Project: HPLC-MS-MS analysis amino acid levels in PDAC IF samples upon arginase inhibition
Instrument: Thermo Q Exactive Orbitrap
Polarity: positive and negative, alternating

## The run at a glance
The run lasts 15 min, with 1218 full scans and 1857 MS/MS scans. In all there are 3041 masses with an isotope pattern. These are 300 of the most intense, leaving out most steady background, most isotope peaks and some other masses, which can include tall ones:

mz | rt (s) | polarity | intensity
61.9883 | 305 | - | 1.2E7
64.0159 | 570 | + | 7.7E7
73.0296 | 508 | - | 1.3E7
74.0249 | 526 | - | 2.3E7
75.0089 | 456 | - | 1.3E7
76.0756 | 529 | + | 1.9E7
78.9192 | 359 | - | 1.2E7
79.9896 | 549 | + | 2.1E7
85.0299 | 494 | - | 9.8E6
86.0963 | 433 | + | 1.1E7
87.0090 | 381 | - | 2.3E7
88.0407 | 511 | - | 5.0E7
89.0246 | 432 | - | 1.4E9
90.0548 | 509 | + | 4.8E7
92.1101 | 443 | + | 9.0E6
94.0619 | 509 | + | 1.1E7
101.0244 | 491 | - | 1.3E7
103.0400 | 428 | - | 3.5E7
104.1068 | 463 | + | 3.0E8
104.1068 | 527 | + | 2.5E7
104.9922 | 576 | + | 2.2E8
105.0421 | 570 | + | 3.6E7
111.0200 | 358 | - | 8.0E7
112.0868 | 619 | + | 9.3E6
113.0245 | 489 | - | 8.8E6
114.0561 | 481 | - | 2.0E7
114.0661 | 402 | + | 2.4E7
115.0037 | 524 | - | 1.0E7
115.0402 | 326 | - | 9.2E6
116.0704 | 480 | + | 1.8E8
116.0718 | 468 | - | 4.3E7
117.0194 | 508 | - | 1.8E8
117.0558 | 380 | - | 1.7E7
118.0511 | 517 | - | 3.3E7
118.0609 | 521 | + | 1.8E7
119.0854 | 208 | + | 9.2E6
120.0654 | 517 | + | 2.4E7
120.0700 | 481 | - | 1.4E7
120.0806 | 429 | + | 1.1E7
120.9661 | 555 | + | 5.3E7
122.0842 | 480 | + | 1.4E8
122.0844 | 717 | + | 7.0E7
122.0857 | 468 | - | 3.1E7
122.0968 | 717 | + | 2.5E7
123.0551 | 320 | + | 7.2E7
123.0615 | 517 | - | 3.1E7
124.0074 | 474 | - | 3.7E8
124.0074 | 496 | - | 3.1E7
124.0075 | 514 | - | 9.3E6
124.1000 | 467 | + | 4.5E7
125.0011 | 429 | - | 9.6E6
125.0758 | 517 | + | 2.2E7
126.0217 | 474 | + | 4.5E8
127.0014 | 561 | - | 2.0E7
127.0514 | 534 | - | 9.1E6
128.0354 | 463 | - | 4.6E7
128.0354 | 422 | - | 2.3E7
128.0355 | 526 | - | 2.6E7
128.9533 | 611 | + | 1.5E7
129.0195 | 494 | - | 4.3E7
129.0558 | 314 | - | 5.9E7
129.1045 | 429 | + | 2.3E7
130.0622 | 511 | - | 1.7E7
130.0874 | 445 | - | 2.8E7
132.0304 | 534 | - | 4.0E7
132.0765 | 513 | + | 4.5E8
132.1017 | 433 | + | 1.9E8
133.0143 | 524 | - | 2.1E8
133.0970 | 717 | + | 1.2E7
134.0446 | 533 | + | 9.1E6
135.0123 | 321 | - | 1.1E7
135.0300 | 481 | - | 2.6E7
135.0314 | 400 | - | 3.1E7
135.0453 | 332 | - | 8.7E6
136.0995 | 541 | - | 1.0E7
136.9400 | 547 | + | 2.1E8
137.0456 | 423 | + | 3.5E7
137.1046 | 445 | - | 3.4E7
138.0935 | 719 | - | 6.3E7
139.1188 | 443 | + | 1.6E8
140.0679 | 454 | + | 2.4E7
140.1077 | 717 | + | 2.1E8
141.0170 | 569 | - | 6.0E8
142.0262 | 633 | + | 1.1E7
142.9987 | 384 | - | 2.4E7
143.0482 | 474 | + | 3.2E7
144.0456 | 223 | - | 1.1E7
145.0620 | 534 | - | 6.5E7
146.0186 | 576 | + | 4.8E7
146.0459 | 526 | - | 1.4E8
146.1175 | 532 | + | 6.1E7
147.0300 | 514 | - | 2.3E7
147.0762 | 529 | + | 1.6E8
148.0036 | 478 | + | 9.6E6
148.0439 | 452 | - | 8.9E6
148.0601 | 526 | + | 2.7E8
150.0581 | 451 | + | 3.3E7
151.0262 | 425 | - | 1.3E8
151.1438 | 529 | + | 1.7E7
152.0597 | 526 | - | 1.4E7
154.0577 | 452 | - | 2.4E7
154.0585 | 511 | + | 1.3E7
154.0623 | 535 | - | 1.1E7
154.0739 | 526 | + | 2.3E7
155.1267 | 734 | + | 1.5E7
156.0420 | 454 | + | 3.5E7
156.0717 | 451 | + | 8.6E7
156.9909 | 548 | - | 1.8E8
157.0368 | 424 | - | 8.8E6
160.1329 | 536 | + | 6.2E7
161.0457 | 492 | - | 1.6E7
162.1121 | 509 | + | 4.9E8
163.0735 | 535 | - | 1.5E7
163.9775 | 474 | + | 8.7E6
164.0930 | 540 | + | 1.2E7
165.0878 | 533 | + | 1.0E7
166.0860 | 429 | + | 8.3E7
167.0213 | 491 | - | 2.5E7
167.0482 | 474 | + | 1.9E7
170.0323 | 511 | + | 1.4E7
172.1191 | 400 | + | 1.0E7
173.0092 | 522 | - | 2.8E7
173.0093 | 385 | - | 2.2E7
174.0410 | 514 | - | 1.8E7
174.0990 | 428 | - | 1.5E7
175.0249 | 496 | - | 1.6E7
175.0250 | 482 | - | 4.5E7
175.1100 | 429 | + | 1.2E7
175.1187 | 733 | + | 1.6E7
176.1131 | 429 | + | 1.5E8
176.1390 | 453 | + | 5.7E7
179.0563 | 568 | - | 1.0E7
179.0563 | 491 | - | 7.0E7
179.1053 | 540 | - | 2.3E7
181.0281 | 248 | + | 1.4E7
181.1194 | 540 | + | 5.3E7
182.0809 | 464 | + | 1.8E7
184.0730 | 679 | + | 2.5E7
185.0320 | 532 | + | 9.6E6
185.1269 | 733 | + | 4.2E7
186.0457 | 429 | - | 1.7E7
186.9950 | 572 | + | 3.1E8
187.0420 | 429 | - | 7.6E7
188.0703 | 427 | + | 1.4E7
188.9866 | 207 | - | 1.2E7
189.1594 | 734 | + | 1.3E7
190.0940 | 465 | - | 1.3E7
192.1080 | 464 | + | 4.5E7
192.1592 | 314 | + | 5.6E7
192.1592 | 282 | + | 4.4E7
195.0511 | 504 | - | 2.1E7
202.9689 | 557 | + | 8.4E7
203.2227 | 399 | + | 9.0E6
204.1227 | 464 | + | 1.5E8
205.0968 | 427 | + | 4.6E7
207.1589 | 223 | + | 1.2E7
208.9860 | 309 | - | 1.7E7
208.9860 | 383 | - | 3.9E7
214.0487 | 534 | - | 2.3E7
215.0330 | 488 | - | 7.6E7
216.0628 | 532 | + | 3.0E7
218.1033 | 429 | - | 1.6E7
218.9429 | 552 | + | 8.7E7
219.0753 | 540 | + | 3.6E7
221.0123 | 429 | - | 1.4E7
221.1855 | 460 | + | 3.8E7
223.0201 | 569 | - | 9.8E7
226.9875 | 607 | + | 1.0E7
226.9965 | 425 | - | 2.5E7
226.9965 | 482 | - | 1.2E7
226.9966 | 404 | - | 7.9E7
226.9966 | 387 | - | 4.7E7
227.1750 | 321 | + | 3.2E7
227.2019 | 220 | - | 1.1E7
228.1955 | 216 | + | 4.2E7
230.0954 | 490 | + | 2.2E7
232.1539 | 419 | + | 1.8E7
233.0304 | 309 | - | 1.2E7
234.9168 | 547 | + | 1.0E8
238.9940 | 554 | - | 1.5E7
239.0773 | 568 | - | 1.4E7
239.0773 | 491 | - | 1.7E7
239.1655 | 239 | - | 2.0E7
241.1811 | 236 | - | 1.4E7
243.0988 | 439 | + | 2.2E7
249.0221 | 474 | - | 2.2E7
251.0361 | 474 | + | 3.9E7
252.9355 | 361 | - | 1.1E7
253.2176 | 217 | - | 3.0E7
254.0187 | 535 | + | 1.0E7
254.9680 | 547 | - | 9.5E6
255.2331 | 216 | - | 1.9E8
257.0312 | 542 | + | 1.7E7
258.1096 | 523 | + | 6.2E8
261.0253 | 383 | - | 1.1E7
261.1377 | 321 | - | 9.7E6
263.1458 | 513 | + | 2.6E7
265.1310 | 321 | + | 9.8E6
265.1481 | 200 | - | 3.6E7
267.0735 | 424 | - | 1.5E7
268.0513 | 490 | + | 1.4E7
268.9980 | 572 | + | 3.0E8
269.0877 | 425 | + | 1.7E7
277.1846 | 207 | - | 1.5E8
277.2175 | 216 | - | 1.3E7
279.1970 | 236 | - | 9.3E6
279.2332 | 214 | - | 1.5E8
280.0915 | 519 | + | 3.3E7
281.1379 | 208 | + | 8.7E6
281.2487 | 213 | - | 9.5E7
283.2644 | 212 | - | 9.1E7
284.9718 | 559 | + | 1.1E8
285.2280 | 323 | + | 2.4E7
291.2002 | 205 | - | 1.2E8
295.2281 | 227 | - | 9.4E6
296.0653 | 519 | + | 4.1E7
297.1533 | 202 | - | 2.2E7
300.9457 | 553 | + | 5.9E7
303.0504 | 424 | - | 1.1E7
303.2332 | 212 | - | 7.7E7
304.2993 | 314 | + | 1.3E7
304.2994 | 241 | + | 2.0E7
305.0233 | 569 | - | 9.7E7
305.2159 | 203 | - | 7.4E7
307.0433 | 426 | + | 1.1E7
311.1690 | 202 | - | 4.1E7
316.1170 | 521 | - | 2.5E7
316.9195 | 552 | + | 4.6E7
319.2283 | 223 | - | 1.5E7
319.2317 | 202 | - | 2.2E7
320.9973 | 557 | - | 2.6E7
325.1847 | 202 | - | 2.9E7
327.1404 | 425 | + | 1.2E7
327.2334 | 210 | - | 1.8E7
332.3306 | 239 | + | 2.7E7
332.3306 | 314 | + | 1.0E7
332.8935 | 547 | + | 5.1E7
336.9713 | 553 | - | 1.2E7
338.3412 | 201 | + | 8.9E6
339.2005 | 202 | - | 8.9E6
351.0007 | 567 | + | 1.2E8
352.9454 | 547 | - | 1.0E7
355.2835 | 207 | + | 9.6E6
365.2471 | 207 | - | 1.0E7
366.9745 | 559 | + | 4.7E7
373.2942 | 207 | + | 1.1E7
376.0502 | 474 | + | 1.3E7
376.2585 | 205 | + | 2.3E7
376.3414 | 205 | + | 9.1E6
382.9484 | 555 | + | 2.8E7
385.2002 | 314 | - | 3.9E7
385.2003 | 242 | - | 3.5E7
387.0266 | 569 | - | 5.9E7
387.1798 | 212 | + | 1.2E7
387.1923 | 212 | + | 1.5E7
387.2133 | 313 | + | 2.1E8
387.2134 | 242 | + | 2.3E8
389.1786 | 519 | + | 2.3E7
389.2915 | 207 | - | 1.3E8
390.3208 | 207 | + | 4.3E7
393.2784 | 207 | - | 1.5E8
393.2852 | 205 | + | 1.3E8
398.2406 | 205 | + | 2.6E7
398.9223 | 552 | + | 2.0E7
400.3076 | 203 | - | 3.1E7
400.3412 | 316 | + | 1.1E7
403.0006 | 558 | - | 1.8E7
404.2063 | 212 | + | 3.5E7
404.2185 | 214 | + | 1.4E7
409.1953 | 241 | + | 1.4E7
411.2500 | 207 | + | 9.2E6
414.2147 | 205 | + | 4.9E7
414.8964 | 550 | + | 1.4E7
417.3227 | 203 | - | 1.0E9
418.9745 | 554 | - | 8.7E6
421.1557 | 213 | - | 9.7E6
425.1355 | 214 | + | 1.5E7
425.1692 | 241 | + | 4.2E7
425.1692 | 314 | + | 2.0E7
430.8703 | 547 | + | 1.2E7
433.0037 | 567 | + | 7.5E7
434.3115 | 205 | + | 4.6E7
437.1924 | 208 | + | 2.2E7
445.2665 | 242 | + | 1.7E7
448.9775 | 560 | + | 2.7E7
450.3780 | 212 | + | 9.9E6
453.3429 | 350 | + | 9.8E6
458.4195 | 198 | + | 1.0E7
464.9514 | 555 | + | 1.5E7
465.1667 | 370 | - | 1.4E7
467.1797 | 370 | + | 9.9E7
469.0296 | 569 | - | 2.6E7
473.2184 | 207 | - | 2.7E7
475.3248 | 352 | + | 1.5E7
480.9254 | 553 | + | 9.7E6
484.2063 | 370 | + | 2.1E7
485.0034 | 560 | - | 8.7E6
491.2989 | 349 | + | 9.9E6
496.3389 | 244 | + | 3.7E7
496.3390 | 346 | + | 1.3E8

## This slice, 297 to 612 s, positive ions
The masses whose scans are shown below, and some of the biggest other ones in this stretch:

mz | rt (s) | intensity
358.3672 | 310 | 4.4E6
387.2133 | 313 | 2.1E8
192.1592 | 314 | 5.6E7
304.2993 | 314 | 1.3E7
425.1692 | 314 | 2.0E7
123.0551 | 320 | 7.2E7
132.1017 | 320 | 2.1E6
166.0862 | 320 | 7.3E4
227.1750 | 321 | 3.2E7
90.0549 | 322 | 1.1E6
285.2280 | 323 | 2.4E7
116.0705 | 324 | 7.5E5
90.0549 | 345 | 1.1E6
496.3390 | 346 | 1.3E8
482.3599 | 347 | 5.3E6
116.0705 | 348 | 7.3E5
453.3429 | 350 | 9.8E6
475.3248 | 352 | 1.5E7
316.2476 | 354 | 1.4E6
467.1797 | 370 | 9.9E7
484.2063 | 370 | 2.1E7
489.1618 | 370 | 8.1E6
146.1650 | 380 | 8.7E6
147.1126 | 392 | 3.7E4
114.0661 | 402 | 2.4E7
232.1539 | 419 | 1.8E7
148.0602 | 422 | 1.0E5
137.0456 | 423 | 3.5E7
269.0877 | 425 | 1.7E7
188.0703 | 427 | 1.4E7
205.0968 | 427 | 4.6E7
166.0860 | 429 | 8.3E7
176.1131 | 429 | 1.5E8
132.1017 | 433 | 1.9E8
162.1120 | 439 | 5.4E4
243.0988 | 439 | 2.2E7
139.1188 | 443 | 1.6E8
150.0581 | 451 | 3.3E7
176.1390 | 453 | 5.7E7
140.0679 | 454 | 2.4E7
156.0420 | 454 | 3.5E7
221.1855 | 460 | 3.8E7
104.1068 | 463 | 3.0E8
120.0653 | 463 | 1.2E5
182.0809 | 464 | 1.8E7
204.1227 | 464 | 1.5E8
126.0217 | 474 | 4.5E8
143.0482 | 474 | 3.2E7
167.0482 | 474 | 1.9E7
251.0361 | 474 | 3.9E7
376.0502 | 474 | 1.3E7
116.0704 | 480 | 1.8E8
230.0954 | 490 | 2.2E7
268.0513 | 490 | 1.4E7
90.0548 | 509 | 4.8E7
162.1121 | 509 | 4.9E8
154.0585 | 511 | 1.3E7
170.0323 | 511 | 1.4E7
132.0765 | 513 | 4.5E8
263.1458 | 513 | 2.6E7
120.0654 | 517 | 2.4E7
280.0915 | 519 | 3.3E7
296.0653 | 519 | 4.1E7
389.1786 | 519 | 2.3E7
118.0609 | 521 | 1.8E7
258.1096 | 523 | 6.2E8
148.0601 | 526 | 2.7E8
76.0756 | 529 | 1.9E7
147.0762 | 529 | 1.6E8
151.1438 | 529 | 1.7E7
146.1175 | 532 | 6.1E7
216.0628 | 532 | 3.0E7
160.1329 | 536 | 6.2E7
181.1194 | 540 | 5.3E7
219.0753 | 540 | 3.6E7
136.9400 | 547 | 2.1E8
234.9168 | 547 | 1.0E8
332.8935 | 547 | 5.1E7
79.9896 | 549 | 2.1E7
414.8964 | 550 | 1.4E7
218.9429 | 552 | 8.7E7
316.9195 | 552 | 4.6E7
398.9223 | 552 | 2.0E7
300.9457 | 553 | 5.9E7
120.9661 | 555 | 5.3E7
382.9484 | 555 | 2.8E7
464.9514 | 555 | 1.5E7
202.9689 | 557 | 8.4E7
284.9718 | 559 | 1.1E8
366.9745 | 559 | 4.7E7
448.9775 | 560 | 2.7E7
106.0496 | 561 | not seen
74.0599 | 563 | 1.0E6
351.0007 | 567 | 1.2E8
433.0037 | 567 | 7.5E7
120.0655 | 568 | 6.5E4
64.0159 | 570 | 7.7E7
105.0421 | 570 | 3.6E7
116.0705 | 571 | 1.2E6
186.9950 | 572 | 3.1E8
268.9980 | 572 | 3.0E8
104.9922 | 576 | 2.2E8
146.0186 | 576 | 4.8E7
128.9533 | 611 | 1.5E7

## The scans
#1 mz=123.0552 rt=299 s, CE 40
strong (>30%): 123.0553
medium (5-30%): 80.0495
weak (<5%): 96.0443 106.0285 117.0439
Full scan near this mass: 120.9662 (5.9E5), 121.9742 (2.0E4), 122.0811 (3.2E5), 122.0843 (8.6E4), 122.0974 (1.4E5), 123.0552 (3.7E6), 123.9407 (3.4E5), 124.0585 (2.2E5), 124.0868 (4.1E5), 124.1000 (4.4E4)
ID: Precursor loses NH3 to 106.0285, HCN to 96.0443, HNCO to 80.0495. Fragment formulas: 96.0443 C5H6NO+, 80.0495 C5H6N+. Likely Nicotinamide, NC(=O)c1cccnc1 (C6H6N2O, [M+H]+). (p = 0.87).
Candidates for C6H6N2O [M+H]+, with the chance of each:
- Nicotinamide, NC(=O)c1cccnc1 0.87
- not listed 0.13

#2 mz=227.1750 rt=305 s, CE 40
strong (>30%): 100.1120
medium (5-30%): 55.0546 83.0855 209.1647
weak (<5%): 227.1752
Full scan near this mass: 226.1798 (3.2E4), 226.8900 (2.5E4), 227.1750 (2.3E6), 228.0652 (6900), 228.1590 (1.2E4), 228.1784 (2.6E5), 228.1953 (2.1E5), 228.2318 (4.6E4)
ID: [M+H]+ of C12H22N2O2; best candidate, uncertain: 1,8-diazacyclotetradecane-2,7-dione, O=C1CCCCC(=O)NCCCCCCN1. (p = 0.64).
Candidates for C12H22N2O2 [M+H]+, with the chance of each:
- 1,8-diazacyclotetradecane-2,7-dione, O=C1CCCCC(=O)NCCCCCCN1 0.64
- not listed 0.36

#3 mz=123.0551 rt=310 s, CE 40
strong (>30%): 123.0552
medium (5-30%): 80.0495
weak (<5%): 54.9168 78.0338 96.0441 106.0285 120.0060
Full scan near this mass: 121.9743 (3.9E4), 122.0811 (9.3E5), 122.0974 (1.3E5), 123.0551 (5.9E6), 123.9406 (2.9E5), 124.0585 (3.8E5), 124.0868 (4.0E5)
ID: Precursor loses NH3 to 106.0285, HCN to 96.0441, HNCO to 80.0495. Fragments: 96.0441 C5H6NO+, 80.0495 C5H6N+. Likely Nicotinamide, NC(=O)c1cccnc1 (C6H6N2O, [M+H]+). (p = 0.89). Likely class: Pyridines and derivatives.
Candidates for C6H6N2O [M+H]+, with the chance of each:
- Nicotinamide, NC(=O)c1cccnc1 0.89
- not listed 0.11

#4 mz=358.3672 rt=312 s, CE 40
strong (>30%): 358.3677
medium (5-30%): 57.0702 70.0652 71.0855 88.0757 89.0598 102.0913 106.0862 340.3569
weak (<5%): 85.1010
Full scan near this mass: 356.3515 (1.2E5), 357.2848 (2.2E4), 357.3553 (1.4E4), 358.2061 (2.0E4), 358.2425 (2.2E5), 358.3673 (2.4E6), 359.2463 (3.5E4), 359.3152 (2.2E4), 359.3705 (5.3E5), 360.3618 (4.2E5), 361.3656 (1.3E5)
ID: Composition C22H48NO2+; not identified further. (p = 1.00)

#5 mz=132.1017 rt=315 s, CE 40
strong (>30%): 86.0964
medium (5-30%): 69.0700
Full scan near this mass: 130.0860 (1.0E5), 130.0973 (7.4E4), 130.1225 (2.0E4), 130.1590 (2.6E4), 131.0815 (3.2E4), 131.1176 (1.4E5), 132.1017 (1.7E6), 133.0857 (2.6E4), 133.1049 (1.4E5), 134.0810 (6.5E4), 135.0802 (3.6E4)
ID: Precursor loses CH2O2 to 86.0964. [M+H]+ of C6H13NO2; a weak lead is Isoleucine, CCC(C)C(N)C(=O)O or something close to it. (p = 0.53). Likely class: Carboxylic acids and derivatives.
Candidates for C6H13NO2 [M+H]+, with the chance of each:
- Isoleucine, CCC(C)C(N)C(=O)O 0.32
- Leucine, CC(C)CC(N)C(=O)O 0.09
- Norleucine, CCCCC(N)C(=O)O 0.03
- not listed 0.56

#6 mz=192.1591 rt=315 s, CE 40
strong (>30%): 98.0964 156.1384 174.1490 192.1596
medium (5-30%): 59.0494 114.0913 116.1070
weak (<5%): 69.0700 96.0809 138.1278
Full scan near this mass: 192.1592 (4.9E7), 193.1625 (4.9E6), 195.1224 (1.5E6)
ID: Peaks explained: 174.1490 C9H20NO2+, 156.1384 C9H18NO+, 98.0964 C6H12N+. Putatively Triisopropanolamine (C9H21NO3, [M+H]+): CC(O)CN(CC(C)O)CC(C)O

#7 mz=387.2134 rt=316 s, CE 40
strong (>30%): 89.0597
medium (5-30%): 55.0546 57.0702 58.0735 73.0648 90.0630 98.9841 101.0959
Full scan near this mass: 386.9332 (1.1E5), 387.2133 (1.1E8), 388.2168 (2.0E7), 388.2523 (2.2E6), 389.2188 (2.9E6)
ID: [M+H]+ of C16H35O8P; best candidate, uncertain: bis[2-(2-butoxyethoxy)ethyl] hydrogen phosphate, CCCCOCCOCCOP(=O)(O)OCCOCCOCCCC. (p = 0.70).
Candidates for C16H35O8P [M+H]+, with the chance of each:
- bis[2-(2-butoxyethoxy)ethyl] hydrogen phosphate, CCCCOCCOCCOP(=O)(O)OCCOCCOCCCC 0.70
- not listed 0.30

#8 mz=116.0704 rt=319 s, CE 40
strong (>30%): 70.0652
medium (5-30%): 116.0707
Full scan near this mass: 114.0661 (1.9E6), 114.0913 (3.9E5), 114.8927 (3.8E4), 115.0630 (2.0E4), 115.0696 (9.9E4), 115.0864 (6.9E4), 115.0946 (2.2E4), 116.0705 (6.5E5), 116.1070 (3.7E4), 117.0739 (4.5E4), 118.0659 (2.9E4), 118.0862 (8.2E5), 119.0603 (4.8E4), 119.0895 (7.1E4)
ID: Precursor loses CH2O2 to 70.0652. [M+H]+ of C5H9NO2; best candidate, uncertain: Proline, O=C(O)C1CCCN1. (p = 0.59). Likely class: Carboxylic acids and derivatives.
Candidates for C5H9NO2 [M+H]+, with the chance of each:
- Proline, O=C(O)C1CCCN1 0.59
- not listed 0.41

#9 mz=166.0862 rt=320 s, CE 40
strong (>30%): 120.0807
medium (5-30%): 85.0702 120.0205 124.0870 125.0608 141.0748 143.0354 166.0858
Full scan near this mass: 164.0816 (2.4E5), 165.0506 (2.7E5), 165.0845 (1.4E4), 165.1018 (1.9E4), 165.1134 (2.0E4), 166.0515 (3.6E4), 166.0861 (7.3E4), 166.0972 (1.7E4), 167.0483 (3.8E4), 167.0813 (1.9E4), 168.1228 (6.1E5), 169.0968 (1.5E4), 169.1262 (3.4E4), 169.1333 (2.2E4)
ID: Precursor loses CH2O2 to 120.0807. [M+H]+ of C9H11NO2; best candidate, uncertain: Phenylalanine, NC(Cc1ccccc1)C(=O)O. (p = 0.70).
Candidates for C9H11NO2 [M+H]+, with the chance of each:
- Phenylalanine, NC(Cc1ccccc1)C(=O)O 0.70
- not listed 0.30

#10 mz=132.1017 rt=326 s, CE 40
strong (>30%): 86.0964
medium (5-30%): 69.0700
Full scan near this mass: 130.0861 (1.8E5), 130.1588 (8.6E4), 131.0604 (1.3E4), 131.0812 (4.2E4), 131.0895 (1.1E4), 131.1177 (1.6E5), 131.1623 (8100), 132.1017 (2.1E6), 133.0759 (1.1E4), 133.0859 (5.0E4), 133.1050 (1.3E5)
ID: Precursor loses CH2O2 to 86.0964. Peaks explained: 86.0964 C5H12N+, 69.0700 C5H9+. Likely formula C6H13NO2 ([M+H]+, ion C6H14NO2+). (p = 0.78). Likely class: Carboxylic acids and derivatives.
Candidates for C6H13NO2 [M+H]+, with the chance of each:
- Leucine, CC(C)CC(N)C(=O)O 0.36
- Isoleucine, CCC(C)C(N)C(=O)O 0.07
- not listed 0.57

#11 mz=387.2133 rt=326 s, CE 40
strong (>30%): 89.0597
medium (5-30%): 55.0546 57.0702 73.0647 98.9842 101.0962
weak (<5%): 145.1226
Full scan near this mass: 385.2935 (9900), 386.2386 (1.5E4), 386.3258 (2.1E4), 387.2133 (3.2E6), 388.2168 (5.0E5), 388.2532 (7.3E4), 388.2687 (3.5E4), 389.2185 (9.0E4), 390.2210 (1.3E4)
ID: Peaks explained: 101.0962 C6H13O+, 89.0597 C4H9O2+, 73.0647 C4H9O+, 57.0702 C4H9+. [M+H]+ of C16H35O8P; best candidate, uncertain: bis[2-(2-butoxyethoxy)ethyl] hydrogen phosphate, CCCCOCCOCCOP(=O)(O)OCCOCCOCCCC. (p = 0.69).
Candidates for C16H35O8P [M+H]+, with the chance of each:
- bis[2-(2-butoxyethoxy)ethyl] hydrogen phosphate, CCCCOCCOCCOP(=O)(O)OCCOCCOCCCC 0.69
- not listed 0.31

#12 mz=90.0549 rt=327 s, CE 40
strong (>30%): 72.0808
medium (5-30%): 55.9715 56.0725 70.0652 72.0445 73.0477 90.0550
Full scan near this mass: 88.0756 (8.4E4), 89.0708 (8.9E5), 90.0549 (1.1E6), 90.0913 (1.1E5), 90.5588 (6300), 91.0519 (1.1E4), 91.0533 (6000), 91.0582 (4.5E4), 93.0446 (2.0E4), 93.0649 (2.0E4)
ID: Composition C3H8NO2+; not identified further. Some main peaks are unassigned, so the spectrum may be mixed.

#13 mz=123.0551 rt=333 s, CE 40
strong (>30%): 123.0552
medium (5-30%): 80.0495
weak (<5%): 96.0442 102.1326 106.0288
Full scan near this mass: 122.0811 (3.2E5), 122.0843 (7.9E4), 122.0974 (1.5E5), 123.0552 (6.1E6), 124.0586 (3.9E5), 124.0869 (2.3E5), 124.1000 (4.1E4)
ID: Precursor loses NH3 to 106.0288, HCN to 96.0442, HNCO to 80.0495. Likely Nicotinamide, NC(=O)c1cccnc1 (C6H6N2O, [M+H]+). (p = 0.87). Likely class: Pyridines and derivatives.
Candidates for C6H6N2O [M+H]+, with the chance of each:
- Nicotinamide, NC(=O)c1cccnc1 0.87
- not listed 0.13

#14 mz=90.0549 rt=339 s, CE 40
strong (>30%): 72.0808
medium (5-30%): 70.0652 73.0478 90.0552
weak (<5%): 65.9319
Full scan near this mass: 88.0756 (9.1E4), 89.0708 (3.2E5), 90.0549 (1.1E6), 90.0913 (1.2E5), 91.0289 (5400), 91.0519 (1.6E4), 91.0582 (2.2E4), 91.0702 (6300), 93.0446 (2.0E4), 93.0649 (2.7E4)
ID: Ion formula probably C3H8NO2+. Some main peaks are unassigned, so the spectrum may be mixed.

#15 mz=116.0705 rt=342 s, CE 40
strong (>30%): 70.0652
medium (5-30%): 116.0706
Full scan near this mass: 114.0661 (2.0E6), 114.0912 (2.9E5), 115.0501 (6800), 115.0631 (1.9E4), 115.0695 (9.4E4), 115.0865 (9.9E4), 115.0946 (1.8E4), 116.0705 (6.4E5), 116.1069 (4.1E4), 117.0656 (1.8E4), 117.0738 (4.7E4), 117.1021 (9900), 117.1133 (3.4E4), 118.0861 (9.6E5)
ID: Precursor loses CH2O2 to 70.0652. [M+H]+ of C5H9NO2; best candidate, uncertain: Proline, O=C(O)C1CCCN1. (p = 0.59).
Candidates for C5H9NO2 [M+H]+, with the chance of each:
- Proline, O=C(O)C1CCCN1 0.59
- not listed 0.41

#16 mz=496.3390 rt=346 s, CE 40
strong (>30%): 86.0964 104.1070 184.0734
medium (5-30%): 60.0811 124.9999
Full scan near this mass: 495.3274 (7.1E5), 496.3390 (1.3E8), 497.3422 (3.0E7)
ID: Fragments are those of a lysophosphatidylcholine. Mass fits LPC 16:0, C24H50NO7P, as [M+H]+.

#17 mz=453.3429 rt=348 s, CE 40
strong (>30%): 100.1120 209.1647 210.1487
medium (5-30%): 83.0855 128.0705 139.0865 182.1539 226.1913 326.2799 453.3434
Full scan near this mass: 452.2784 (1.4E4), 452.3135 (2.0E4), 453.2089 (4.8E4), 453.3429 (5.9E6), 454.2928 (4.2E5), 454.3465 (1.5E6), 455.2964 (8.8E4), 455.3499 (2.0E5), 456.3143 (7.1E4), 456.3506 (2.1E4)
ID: Fragment formulas: 210.1487 C12H20NO2+, 209.1647 C12H21N2O+, 100.1120 C6H14N+. Composition C24H45N4O4+; not identified further. (p = 0.99) Likely class: Lactams.

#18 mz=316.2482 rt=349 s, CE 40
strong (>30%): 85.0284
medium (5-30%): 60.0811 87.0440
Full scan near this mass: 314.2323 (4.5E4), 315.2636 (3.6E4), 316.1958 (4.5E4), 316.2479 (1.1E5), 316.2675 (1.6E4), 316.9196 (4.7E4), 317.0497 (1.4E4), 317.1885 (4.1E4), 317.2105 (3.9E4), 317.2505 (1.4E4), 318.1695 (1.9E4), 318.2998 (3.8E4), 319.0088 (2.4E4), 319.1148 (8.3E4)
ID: Composition C17H34NO4+; not identified further. (p = 1.00) Likely class: Fatty Acyls.

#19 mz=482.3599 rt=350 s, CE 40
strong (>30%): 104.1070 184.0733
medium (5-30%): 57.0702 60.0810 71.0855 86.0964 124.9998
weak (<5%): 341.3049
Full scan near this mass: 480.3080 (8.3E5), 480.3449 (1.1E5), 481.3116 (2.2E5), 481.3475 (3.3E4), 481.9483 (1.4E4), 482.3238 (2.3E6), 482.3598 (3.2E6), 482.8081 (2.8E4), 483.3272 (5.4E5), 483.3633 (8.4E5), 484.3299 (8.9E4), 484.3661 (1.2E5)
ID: Marker ions: 184.0733 phosphocholine head group, 104.1070 choline. [M+H]+ of LPC O-16:0, C24H52NO6P; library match, given at the level the spectrum supports. (ether lysophosphatidylcholine)

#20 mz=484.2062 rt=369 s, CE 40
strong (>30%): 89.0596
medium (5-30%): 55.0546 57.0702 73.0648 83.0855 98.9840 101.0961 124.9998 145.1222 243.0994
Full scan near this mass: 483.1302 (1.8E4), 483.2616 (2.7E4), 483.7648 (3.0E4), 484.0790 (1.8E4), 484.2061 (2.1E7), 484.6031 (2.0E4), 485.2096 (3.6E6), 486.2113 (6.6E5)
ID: Likely formula C16H36O11P2 ([M+NH4]+, ion C16H40NO11P2+). (p = 0.93). Likely class: Organic phosphoric acids and derivatives.
Candidates for C16H36O11P2 [M+NH4]+, with the chance of each:
- CCCCOCCOCCOP(=O)(O)OP(=O)(O)OCCOCCOCCCC (in silico) 0.21
- not listed 0.79

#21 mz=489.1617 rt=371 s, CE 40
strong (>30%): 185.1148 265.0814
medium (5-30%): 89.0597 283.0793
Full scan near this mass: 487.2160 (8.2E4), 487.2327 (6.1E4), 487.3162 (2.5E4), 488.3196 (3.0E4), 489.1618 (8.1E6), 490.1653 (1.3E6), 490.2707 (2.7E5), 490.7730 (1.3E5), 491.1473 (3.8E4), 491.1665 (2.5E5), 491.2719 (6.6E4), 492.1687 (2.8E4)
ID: Comes out with scan 20, and the two masses fit one molecule, C16H36O11P2, as [M+NH4]+ there and [M+Na]+ here. That would make the ion C16H36NaO11P2+.
Candidates for C16H36O11P2 [M+Na]+, with the chance of each:
- CCCCOCCOCCOP(=O)(O)OP(=O)(O)OCCOCCOCCCC (in silico) 0.21
- not listed 0.79

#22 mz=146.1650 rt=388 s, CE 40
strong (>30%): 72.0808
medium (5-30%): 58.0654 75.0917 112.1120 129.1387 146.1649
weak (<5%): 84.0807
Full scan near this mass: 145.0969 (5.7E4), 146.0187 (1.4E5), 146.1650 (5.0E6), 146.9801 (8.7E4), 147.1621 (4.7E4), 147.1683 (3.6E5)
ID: C7H19N3, seen as [M+H]+. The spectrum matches spermidine, NCCCCNCCCN (MSI level 2).

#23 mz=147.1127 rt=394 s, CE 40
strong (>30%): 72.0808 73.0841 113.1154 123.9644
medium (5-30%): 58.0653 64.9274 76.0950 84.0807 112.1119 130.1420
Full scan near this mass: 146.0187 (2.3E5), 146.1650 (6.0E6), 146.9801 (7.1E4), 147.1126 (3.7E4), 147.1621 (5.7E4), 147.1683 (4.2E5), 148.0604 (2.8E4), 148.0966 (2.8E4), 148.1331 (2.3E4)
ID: Precursor loses C2H5NO2 to 72.0808. Composition C6H15N2O2+; not identified further. Some main peaks are unassigned, so the spectrum may be mixed. The spectrum may be mixed.

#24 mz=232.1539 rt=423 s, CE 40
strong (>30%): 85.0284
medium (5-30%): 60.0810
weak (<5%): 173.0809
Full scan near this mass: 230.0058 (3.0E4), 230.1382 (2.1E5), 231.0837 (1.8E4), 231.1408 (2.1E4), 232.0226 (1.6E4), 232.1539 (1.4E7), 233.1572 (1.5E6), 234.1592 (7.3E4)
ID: Lipid CAR 4:0 (C11H22NO4, [M]+), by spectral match. (acylcarnitine)

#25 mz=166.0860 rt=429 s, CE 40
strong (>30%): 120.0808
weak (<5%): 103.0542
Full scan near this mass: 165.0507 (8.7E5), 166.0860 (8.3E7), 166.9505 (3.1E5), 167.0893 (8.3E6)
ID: Best structure, with high confidence: Phenylalanine, NC(Cc1ccccc1)C(=O)O (C9H11NO2, [M+H]+). (p = 0.94). Likely class: Carboxylic acids and derivatives.
Candidates for C9H11NO2 [M+H]+, with the chance of each:
- Phenylalanine, NC(Cc1ccccc1)C(=O)O 0.94
- not listed 0.06

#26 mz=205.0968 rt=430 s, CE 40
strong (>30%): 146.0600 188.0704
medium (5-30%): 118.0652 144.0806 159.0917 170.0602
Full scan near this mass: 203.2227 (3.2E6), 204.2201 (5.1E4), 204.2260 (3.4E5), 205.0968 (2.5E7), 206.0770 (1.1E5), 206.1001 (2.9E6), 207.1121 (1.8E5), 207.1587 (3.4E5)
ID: Peaks explained: 188.0704 C11H10NO2+, 146.0600 C9H8NO+, 144.0806 C10H10N+, 118.0652 C8H8N+. Putatively Tryptophan (C11H12N2O2, [M+H]+): NC(Cc1c[nH]c2ccccc12)C(=O)O

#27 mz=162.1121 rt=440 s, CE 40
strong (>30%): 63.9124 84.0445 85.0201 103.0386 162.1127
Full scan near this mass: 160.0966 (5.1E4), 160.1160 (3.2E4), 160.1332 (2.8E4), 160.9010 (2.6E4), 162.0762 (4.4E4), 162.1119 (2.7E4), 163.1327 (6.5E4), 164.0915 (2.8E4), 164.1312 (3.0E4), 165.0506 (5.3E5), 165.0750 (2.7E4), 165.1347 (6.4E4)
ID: Assigned product ions: 103.0386 C4H7O3+, 84.0445 C4H6NO+. Composition C7H16NO3+; not identified further. (p = 0.92)

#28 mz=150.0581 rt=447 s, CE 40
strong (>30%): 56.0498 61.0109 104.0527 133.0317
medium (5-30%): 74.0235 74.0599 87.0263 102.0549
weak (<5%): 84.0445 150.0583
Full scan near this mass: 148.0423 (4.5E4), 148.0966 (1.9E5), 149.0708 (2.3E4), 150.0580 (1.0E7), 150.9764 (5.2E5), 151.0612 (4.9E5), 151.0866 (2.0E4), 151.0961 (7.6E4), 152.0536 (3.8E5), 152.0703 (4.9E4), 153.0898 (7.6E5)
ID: C5H11NO2S, seen as [M+H]+. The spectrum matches Methionine, CSCCC(N)C(=O)O (MSI level 2). (Organic acids and derivatives / Carboxylic acids and derivatives)

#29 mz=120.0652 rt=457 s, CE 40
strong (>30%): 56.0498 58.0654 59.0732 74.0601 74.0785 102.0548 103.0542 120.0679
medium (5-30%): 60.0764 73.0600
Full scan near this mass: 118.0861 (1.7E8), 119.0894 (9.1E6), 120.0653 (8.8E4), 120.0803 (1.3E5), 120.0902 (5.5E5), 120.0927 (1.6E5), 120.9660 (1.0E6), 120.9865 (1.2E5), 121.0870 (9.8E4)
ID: Likely formula C4H9NO3 ([M+H]+, ion C4H10NO3+). (p = 0.95). Likely class: Carboxylic acids and derivatives.
Candidates for C4H9NO3 [M+H]+, with the chance of each:
- threonine, CC(O)C(N)C(=O)O 0.38
- N-Methylserine, CNC(CO)C(=O)O 0.04
- not listed 0.58

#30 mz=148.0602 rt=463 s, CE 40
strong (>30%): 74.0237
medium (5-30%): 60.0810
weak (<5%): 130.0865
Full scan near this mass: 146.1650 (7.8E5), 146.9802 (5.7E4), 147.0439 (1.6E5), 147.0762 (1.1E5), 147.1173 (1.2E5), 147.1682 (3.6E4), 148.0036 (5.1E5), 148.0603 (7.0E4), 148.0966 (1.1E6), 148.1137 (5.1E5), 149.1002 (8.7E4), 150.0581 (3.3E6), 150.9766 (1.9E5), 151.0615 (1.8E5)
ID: Likely formula C5H9NO4 ([M+H]+, ion C5H10NO4+). (p = 1.00). Likely class: Carboxylic acids and derivatives.
Candidates for C5H9NO4 [M+H]+, with the chance of each:
- threo-beta-Methylaspartic acid, CC(C(=O)O)C(N)C(=O)O 0.49
- 5-Hydroxy-4-oxo-norvaline, NC(CC(=O)CO)C(=O)O 0.22
- 2-amino-4-hydroxy-3-oxopentanoic acid, CC(O)C(=O)C(N)C(=O)O 0.11
- COC(=O)CC(N)C(=O)O 0.10
- not listed 0.08

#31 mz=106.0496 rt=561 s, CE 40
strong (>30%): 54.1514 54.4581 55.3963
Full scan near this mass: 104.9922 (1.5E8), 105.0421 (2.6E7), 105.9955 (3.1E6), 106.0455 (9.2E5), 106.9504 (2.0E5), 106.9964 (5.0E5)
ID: Ion formula probably C3H8NO3+. A better scan would help confirm this. Some main peaks are unassigned, so the spectrum may be mixed.

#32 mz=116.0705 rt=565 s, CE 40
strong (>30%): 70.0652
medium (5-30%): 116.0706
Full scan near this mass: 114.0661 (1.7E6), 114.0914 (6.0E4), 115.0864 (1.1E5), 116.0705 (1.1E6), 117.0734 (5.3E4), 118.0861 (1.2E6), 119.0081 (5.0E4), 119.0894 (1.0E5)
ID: Precursor loses CH2O2 to 70.0652. Likely formula C5H9NO2 ([M+H]+, ion C5H10NO2+). (p = 0.75). Likely class: Carboxylic acids and derivatives. A better scan would help confirm this.
Candidates for C5H9NO2 [M+H]+, with the chance of each:
- Proline, O=C(O)C1CCCN1 0.32
- not listed 0.68

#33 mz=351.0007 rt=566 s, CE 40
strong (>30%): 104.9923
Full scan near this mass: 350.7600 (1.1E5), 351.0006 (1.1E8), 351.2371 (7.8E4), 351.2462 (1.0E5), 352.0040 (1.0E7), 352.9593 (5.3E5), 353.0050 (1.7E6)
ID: Reads as salt cluster ion (C8H12O8Na5+). (p = 0.91)

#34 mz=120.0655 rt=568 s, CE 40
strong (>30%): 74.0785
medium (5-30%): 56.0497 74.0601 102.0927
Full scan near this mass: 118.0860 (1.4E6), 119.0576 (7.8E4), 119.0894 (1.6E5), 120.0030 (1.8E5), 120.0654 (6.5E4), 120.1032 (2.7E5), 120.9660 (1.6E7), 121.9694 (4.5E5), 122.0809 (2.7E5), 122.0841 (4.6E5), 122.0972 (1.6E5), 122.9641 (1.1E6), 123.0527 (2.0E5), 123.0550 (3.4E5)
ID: Peaks explained: 74.0601 C3H8NO+, 56.0497 C3H6N+. Composition C4H10NO3+; not identified further. Some main peaks are unassigned, so the spectrum may be mixed. The spectrum may be mixed.

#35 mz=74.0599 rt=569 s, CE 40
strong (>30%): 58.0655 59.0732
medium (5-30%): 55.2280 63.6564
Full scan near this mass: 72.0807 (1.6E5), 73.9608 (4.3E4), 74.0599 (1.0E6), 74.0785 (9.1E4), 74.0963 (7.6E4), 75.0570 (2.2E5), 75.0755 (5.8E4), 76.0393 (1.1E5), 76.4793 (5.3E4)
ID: Composition C3H8NO+; not identified further.

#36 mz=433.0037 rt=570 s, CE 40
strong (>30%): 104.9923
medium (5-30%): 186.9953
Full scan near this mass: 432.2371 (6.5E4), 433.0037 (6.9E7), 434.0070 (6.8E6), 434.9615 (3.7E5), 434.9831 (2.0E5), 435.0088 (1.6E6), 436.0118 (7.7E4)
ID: Reads as salt cluster ion (C10H15O10Na6+). (p = 0.87)

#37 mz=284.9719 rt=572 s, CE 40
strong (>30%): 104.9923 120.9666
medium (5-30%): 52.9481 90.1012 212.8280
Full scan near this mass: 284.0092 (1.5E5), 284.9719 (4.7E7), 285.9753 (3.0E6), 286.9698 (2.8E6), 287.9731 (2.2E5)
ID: Likely inorganic or metal-containing ion. (p = 0.65)

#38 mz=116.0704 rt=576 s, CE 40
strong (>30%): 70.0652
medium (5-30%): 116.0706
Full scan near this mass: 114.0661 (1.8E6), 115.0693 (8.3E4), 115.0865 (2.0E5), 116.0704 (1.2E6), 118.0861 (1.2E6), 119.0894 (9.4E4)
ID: Precursor loses CH2O2 to 70.0652. Composition C5H10NO2+; not identified further. A better scan would help confirm this. (p = 0.98)

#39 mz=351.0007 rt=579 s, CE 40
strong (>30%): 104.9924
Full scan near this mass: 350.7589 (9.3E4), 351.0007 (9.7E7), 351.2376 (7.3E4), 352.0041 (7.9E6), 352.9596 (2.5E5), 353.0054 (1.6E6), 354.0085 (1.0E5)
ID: Reads as salt cluster ion (C8H12O8Na5+). (p = 0.93)

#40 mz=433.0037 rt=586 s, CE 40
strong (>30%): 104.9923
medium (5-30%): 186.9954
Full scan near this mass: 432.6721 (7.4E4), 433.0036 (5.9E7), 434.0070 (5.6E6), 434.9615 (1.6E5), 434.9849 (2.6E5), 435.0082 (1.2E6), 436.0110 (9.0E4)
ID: Reads as salt cluster ion (C10H15O10Na6+). (p = 0.87)

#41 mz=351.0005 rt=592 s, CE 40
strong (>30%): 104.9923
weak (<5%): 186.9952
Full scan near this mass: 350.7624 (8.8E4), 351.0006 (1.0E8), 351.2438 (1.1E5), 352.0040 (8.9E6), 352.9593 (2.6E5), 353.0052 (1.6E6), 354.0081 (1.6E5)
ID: Reads as salt cluster ion (C8H12O8Na5+). (p = 0.93)

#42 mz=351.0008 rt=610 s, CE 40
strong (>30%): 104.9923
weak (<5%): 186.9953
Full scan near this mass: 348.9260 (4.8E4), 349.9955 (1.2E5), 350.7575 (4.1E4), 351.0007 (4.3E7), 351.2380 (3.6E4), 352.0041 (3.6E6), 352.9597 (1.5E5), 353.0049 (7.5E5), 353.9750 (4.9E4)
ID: Reads as salt cluster ion (C8H12O8Na5+). (p = 0.91)

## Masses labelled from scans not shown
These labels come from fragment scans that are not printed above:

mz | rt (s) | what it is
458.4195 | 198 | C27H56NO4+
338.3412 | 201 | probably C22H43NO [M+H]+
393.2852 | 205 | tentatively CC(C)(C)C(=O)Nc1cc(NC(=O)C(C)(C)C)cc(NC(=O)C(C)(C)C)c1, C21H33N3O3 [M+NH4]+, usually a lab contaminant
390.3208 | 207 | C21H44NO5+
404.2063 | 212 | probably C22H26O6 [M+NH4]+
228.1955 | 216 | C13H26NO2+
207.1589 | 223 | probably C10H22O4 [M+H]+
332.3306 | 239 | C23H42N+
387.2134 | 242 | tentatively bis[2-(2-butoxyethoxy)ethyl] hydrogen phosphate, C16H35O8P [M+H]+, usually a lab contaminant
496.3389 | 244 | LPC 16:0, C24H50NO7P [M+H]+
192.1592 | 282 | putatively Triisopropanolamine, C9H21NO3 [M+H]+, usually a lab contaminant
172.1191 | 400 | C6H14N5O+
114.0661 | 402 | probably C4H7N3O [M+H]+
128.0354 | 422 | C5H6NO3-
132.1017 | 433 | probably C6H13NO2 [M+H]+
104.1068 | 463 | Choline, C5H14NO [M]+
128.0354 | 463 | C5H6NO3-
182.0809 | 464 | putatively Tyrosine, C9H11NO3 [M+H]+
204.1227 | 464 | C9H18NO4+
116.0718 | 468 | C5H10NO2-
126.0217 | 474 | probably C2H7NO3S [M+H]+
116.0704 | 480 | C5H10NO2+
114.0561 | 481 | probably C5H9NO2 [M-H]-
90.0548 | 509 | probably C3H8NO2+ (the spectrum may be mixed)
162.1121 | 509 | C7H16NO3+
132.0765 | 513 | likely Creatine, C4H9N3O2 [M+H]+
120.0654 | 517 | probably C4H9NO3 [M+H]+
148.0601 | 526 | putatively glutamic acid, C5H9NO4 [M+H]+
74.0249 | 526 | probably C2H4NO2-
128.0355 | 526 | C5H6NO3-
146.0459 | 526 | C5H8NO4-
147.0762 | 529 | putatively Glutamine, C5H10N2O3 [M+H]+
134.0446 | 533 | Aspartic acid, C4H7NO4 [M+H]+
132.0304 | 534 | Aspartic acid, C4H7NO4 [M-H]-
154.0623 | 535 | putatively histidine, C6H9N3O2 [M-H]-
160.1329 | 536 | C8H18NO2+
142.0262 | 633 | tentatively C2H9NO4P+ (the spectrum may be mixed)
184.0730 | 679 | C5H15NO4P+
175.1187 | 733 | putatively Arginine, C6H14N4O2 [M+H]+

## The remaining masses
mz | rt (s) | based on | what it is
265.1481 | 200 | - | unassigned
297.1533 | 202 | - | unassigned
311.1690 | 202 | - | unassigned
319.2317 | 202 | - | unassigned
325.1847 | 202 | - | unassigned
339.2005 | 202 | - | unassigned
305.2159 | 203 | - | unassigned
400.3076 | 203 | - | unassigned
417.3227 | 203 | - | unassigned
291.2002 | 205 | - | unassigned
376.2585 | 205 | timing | probably [M+H]+ of the molecule that gives 393.2852 (C21H33N3O3), usually a lab contaminant
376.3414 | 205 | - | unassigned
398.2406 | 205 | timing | probably [M+Na]+ of the molecule that gives 393.2852 (C21H33N3O3), usually a lab contaminant
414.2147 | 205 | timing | probably [M+K]+ of the molecule that gives 393.2852 (C21H33N3O3), usually a lab contaminant
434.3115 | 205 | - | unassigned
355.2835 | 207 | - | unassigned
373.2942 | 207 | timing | probably [M+H]+ of the molecule that gives 390.3208 (C21H40O5)
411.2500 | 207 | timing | probably [M+K]+ of the molecule that gives 390.3208 (C21H40O5)
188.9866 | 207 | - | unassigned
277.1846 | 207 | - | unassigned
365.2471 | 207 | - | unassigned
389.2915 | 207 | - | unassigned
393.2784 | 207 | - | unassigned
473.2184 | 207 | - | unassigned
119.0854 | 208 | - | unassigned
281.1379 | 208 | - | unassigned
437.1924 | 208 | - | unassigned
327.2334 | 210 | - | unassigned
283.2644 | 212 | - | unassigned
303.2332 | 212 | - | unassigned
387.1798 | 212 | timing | probably [M+H]+ of the molecule that gives 404.2063 (C22H26O6)
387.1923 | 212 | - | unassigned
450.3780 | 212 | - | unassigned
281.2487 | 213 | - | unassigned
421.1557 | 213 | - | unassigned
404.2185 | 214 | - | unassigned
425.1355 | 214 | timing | probably [M+K]+ of the molecule that gives 404.2063 (C22H26O6)
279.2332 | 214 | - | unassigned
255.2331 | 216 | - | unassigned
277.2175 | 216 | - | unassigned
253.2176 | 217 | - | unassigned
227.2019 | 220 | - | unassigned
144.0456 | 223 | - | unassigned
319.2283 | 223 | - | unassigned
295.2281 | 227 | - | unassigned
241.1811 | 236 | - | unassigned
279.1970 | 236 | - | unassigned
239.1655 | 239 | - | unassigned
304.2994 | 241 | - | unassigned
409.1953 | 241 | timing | probably [M+Na]+ of the molecule that gives 387.2134 (C16H35O8P), usually a lab contaminant
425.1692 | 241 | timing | probably [M+K]+ of the molecule that gives 387.2134 (C16H35O8P), usually a lab contaminant
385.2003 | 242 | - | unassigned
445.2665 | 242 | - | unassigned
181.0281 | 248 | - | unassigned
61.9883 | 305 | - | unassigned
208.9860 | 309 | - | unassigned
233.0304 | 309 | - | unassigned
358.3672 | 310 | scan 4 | C22H48NO2+
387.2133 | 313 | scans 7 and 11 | tentatively bis[2-(2-butoxyethoxy)ethyl] hydrogen phosphate, C16H35O8P [M+H]+, usually a lab contaminant
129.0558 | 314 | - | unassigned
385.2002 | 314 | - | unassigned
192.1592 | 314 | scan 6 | putatively Triisopropanolamine, C9H21NO3 [M+H]+, usually a lab contaminant
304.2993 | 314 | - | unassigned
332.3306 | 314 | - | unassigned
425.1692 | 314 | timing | probably [M+K]+ of the molecule that gives 387.2133 (C16H35O8P), usually a lab contaminant
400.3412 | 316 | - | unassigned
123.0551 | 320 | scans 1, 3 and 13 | likely Nicotinamide, C6H6N2O [M+H]+
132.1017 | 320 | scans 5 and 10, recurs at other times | tentatively Isoleucine or an isomer, C6H13NO2 [M+H]+ (perhaps background, or a peak's tail)
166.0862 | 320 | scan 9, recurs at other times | tentatively Phenylalanine, C9H11NO2 [M+H]+ (perhaps background, or a peak's tail)
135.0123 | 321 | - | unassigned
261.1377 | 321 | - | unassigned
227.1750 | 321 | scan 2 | tentatively 1,8-diazacyclotetradecane-2,7-dione, C12H22N2O2 [M+H]+, usually a lab contaminant
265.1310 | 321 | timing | probably [M+K]+ of the molecule that gives 227.1750 (tentatively 1,8-diazacyclotetradecane-2,7-dione), usually a lab contaminant
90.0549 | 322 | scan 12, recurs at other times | probably C3H8NO2+ (the spectrum may be mixed) (perhaps background, or a peak's tail)
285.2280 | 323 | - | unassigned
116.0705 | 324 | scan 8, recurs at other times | tentatively Proline, C5H9NO2 [M+H]+ (perhaps background, or a peak's tail)
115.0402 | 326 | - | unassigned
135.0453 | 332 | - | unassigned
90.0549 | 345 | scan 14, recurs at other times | tentatively C3H8NO2+ (the spectrum may be mixed) (perhaps background, or a peak's tail)
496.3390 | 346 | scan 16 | LPC 16:0, C24H50NO7P [M+H]+
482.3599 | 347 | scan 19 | putatively LPC O-16:0, C24H52NO6P [M+H]+
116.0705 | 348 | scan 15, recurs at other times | tentatively Proline, C5H9NO2 [M+H]+ (perhaps background, or a peak's tail)
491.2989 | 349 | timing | probably [M+K]+ of the molecule that gives 453.3429 (C24H44N4O4)
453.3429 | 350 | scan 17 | C24H45N4O4+, which with 475.3248 and 491.2989 fits [M+H]+ of C24H44N4O4
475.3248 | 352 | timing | probably [M+Na]+ of the molecule that gives 453.3429 (C24H44N4O4)
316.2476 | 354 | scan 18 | C17H34NO4+
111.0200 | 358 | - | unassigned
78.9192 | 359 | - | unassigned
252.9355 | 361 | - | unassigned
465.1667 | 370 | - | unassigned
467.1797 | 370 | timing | probably [M+H]+ of the molecule that gives 484.2063 (C16H36O11P2)
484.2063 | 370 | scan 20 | probably C16H36O11P2 [M+NH4]+
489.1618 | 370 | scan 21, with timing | probably [M+Na]+ of the molecule that gives 484.2063 (C16H36O11P2)
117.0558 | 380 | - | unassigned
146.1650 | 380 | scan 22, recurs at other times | putatively spermidine, C7H19N3 [M+H]+ (perhaps background, or a peak's tail)
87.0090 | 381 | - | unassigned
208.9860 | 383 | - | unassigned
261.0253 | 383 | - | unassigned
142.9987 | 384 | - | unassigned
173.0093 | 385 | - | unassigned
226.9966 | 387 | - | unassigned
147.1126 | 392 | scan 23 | probably C6H15N2O2+ (the spectrum may be mixed)
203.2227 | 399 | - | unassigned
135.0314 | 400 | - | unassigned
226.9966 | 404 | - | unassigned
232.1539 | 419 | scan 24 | putatively CAR 4:0, C11H22NO4 [M]+
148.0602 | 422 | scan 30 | probably C5H9NO4 [M+H]+
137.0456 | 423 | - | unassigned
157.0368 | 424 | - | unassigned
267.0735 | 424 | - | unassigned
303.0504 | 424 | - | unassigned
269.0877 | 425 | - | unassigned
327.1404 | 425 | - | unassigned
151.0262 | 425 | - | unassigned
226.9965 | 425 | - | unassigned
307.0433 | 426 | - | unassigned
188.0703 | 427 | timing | probably [M+H-NH3]+ of the molecule that gives 205.0968 (putatively Tryptophan)
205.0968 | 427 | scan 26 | putatively Tryptophan, C11H12N2O2 [M+H]+
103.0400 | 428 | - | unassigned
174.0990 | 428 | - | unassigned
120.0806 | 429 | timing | probably an in-source fragment of the molecule that gives 166.0860 (Phenylalanine)
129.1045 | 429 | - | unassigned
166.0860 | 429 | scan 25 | Phenylalanine, C9H11NO2 [M+H]+
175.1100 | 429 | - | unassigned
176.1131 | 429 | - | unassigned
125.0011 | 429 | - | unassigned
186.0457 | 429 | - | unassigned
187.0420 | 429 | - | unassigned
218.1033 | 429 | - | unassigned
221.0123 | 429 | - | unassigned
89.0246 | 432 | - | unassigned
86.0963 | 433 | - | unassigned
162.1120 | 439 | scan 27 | C7H16NO3+
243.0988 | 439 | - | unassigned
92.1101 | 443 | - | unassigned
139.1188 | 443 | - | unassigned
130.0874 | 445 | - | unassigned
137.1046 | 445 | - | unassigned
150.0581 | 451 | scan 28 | putatively Methionine, C5H11NO2S [M+H]+
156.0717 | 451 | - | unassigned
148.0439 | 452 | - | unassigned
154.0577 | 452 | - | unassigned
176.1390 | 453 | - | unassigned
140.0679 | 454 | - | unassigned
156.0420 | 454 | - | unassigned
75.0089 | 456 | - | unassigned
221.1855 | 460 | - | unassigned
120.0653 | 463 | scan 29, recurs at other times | probably C4H9NO3 [M+H]+ (perhaps background, or a peak's tail)
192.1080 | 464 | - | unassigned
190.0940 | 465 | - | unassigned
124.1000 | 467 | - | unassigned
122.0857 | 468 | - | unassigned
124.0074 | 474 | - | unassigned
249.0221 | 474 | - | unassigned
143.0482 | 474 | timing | probably [M+NH4]+ of the molecule that gives 126.0217 (C2H7NO3S)
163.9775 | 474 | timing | probably [M+K]+ of the molecule that gives 126.0217 (C2H7NO3S)
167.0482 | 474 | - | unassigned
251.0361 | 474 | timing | probably [2M+H]+ of the molecule that gives 126.0217 (C2H7NO3S)
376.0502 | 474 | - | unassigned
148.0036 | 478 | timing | probably [M+Na]+ of the molecule that gives 126.0217 (C2H7NO3S)
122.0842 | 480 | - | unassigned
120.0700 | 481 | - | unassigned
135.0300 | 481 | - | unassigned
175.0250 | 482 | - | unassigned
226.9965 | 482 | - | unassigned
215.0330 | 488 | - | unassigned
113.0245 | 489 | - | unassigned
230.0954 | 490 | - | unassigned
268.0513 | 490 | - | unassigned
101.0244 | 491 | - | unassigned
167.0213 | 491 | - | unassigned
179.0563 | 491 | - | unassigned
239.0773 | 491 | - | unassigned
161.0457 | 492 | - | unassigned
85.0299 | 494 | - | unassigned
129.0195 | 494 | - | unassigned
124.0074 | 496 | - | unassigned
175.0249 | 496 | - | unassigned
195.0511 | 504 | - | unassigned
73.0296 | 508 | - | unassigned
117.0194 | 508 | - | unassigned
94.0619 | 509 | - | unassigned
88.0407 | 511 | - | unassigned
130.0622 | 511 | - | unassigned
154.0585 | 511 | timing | probably [M+Na]+ of the molecule that gives 132.0765 (likely Creatine)
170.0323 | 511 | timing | probably [M+K]+ of the molecule that gives 132.0765 (likely Creatine)
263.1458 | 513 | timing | probably [2M+H]+ of the molecule that gives 132.0765 (likely Creatine)
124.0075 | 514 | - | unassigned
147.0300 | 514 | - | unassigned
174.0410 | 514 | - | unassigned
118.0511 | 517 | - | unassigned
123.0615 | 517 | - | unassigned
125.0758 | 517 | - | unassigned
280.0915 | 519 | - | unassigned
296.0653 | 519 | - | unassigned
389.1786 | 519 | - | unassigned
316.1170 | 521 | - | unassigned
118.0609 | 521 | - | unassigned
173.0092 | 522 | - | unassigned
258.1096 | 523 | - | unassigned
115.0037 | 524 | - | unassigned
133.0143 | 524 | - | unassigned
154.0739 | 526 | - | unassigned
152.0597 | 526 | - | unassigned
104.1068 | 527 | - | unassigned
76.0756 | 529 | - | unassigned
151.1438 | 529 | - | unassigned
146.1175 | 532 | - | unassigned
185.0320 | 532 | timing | probably [M+K]+ of the molecule that gives 147.0762 (putatively Glutamine)
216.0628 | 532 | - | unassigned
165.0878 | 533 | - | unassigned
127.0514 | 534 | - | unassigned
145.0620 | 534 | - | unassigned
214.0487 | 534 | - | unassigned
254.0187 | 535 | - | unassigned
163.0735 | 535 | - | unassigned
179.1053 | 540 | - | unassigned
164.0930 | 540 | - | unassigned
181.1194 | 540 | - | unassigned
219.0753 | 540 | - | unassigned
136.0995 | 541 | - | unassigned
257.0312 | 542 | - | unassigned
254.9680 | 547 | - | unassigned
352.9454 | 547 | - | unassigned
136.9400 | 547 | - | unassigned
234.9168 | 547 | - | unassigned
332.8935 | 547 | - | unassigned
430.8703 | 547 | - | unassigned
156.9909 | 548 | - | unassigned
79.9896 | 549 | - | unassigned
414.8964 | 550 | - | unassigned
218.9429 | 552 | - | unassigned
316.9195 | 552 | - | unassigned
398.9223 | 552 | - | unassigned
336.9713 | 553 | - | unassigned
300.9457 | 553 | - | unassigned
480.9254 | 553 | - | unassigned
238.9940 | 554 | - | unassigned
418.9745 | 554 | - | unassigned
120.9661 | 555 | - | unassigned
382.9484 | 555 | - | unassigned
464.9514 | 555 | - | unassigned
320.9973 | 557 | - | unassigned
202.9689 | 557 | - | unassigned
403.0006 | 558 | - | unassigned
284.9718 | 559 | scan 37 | probably an inorganic or metal-containing ion
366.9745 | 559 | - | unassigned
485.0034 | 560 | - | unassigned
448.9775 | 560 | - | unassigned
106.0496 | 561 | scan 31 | tentatively C3H8NO3+ (the spectrum may be mixed) (not in the survey scan, so doubtful)
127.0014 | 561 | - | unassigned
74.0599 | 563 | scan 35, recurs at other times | probably C3H8NO+ (perhaps background, or a peak's tail)
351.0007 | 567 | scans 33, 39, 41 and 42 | probably a salt cluster ion
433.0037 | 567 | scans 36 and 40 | probably a salt cluster ion
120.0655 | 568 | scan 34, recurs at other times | probably C4H10NO3+ (the spectrum may be mixed) (perhaps background, or a peak's tail)
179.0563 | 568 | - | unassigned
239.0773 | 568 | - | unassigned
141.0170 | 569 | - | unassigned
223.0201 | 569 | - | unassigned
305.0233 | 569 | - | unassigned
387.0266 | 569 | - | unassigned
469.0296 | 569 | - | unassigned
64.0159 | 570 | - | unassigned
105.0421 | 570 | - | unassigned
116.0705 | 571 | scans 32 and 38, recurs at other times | probably C5H9NO2 [M+H]+ (perhaps background, or a peak's tail)
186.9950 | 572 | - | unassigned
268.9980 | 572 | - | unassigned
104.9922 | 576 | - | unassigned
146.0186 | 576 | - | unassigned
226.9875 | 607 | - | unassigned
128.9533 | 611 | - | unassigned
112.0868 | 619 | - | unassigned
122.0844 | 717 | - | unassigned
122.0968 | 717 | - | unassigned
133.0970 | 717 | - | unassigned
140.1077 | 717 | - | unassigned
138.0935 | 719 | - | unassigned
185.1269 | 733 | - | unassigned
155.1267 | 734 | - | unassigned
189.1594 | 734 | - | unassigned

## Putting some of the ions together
- At 205 s, 4 masses probably come from one molecule, tentatively CC(C)(C)C(=O)Nc1cc(NC(=O)C(C)(C)C)cc(NC(=O)C(C)(C)C)c1 (C21H33N3O3), usually a lab contaminant: 393.2852 [M+NH4]+, 376.2585 [M+H]+, 398.2406 [M+Na]+ and 414.2147 [M+K]+.
- At 207 s, 3 masses probably come from one molecule, C21H40O5: 390.3208 [M+NH4]+, 373.2942 [M+H]+ and 411.2500 [M+K]+.
- At 212 s, 3 masses probably come from one molecule, C22H26O6: 404.2063 [M+NH4]+, 387.1798 [M+H]+ and 425.1355 [M+K]+.
- At 242 s, 3 masses probably come from one molecule, tentatively bis[2-(2-butoxyethoxy)ethyl] hydrogen phosphate (C16H35O8P), usually a lab contaminant: 387.2134 [M+H]+, 409.1953 [M+Na]+ and 425.1692 [M+K]+.
- At 313 s, 2 masses probably come from one molecule, tentatively bis[2-(2-butoxyethoxy)ethyl] hydrogen phosphate (C16H35O8P), usually a lab contaminant: 387.2133 [M+H]+ and 425.1692 [M+K]+.
- At 321 s, 2 masses probably come from one molecule, tentatively 1,8-diazacyclotetradecane-2,7-dione (C12H22N2O2), usually a lab contaminant: 227.1750 [M+H]+ and 265.1310 [M+K]+.
- At 350 s, 3 masses probably come from one molecule, C24H44N4O4: 453.3429 [M+H]+, 475.3248 [M+Na]+ and 491.2989 [M+K]+.
- At 370 s, 3 masses probably come from one molecule, C16H36O11P2: 484.2063 [M+NH4]+, 467.1797 [M+H]+ and 489.1618 [M+Na]+.
- At 427 s, 2 masses probably come from one molecule, putatively Tryptophan (C11H12N2O2): 205.0968 [M+H]+ and 188.0703 [M+H-NH3]+.
- At 429 s, 2 masses probably come from one molecule, Phenylalanine (C9H11NO2): 166.0860 [M+H]+ and 120.0806 fragment.
- At 474 s, 5 masses probably come from one molecule, C2H7NO3S: 126.0217 [M+H]+, 148.0036 [M+Na]+, 143.0482 [M+NH4]+, 163.9775 [M+K]+ and 251.0361 [2M+H]+.
- At 513 s, 4 masses probably come from one molecule, likely Creatine (C4H9N3O2): 132.0765 [M+H]+, 154.0585 [M+Na]+, 170.0323 [M+K]+ and 263.1458 [2M+H]+.
- At 529 s, 2 masses probably come from one molecule, putatively Glutamine (C5H10N2O3): 147.0762 [M+H]+ and 185.0320 [M+K]+.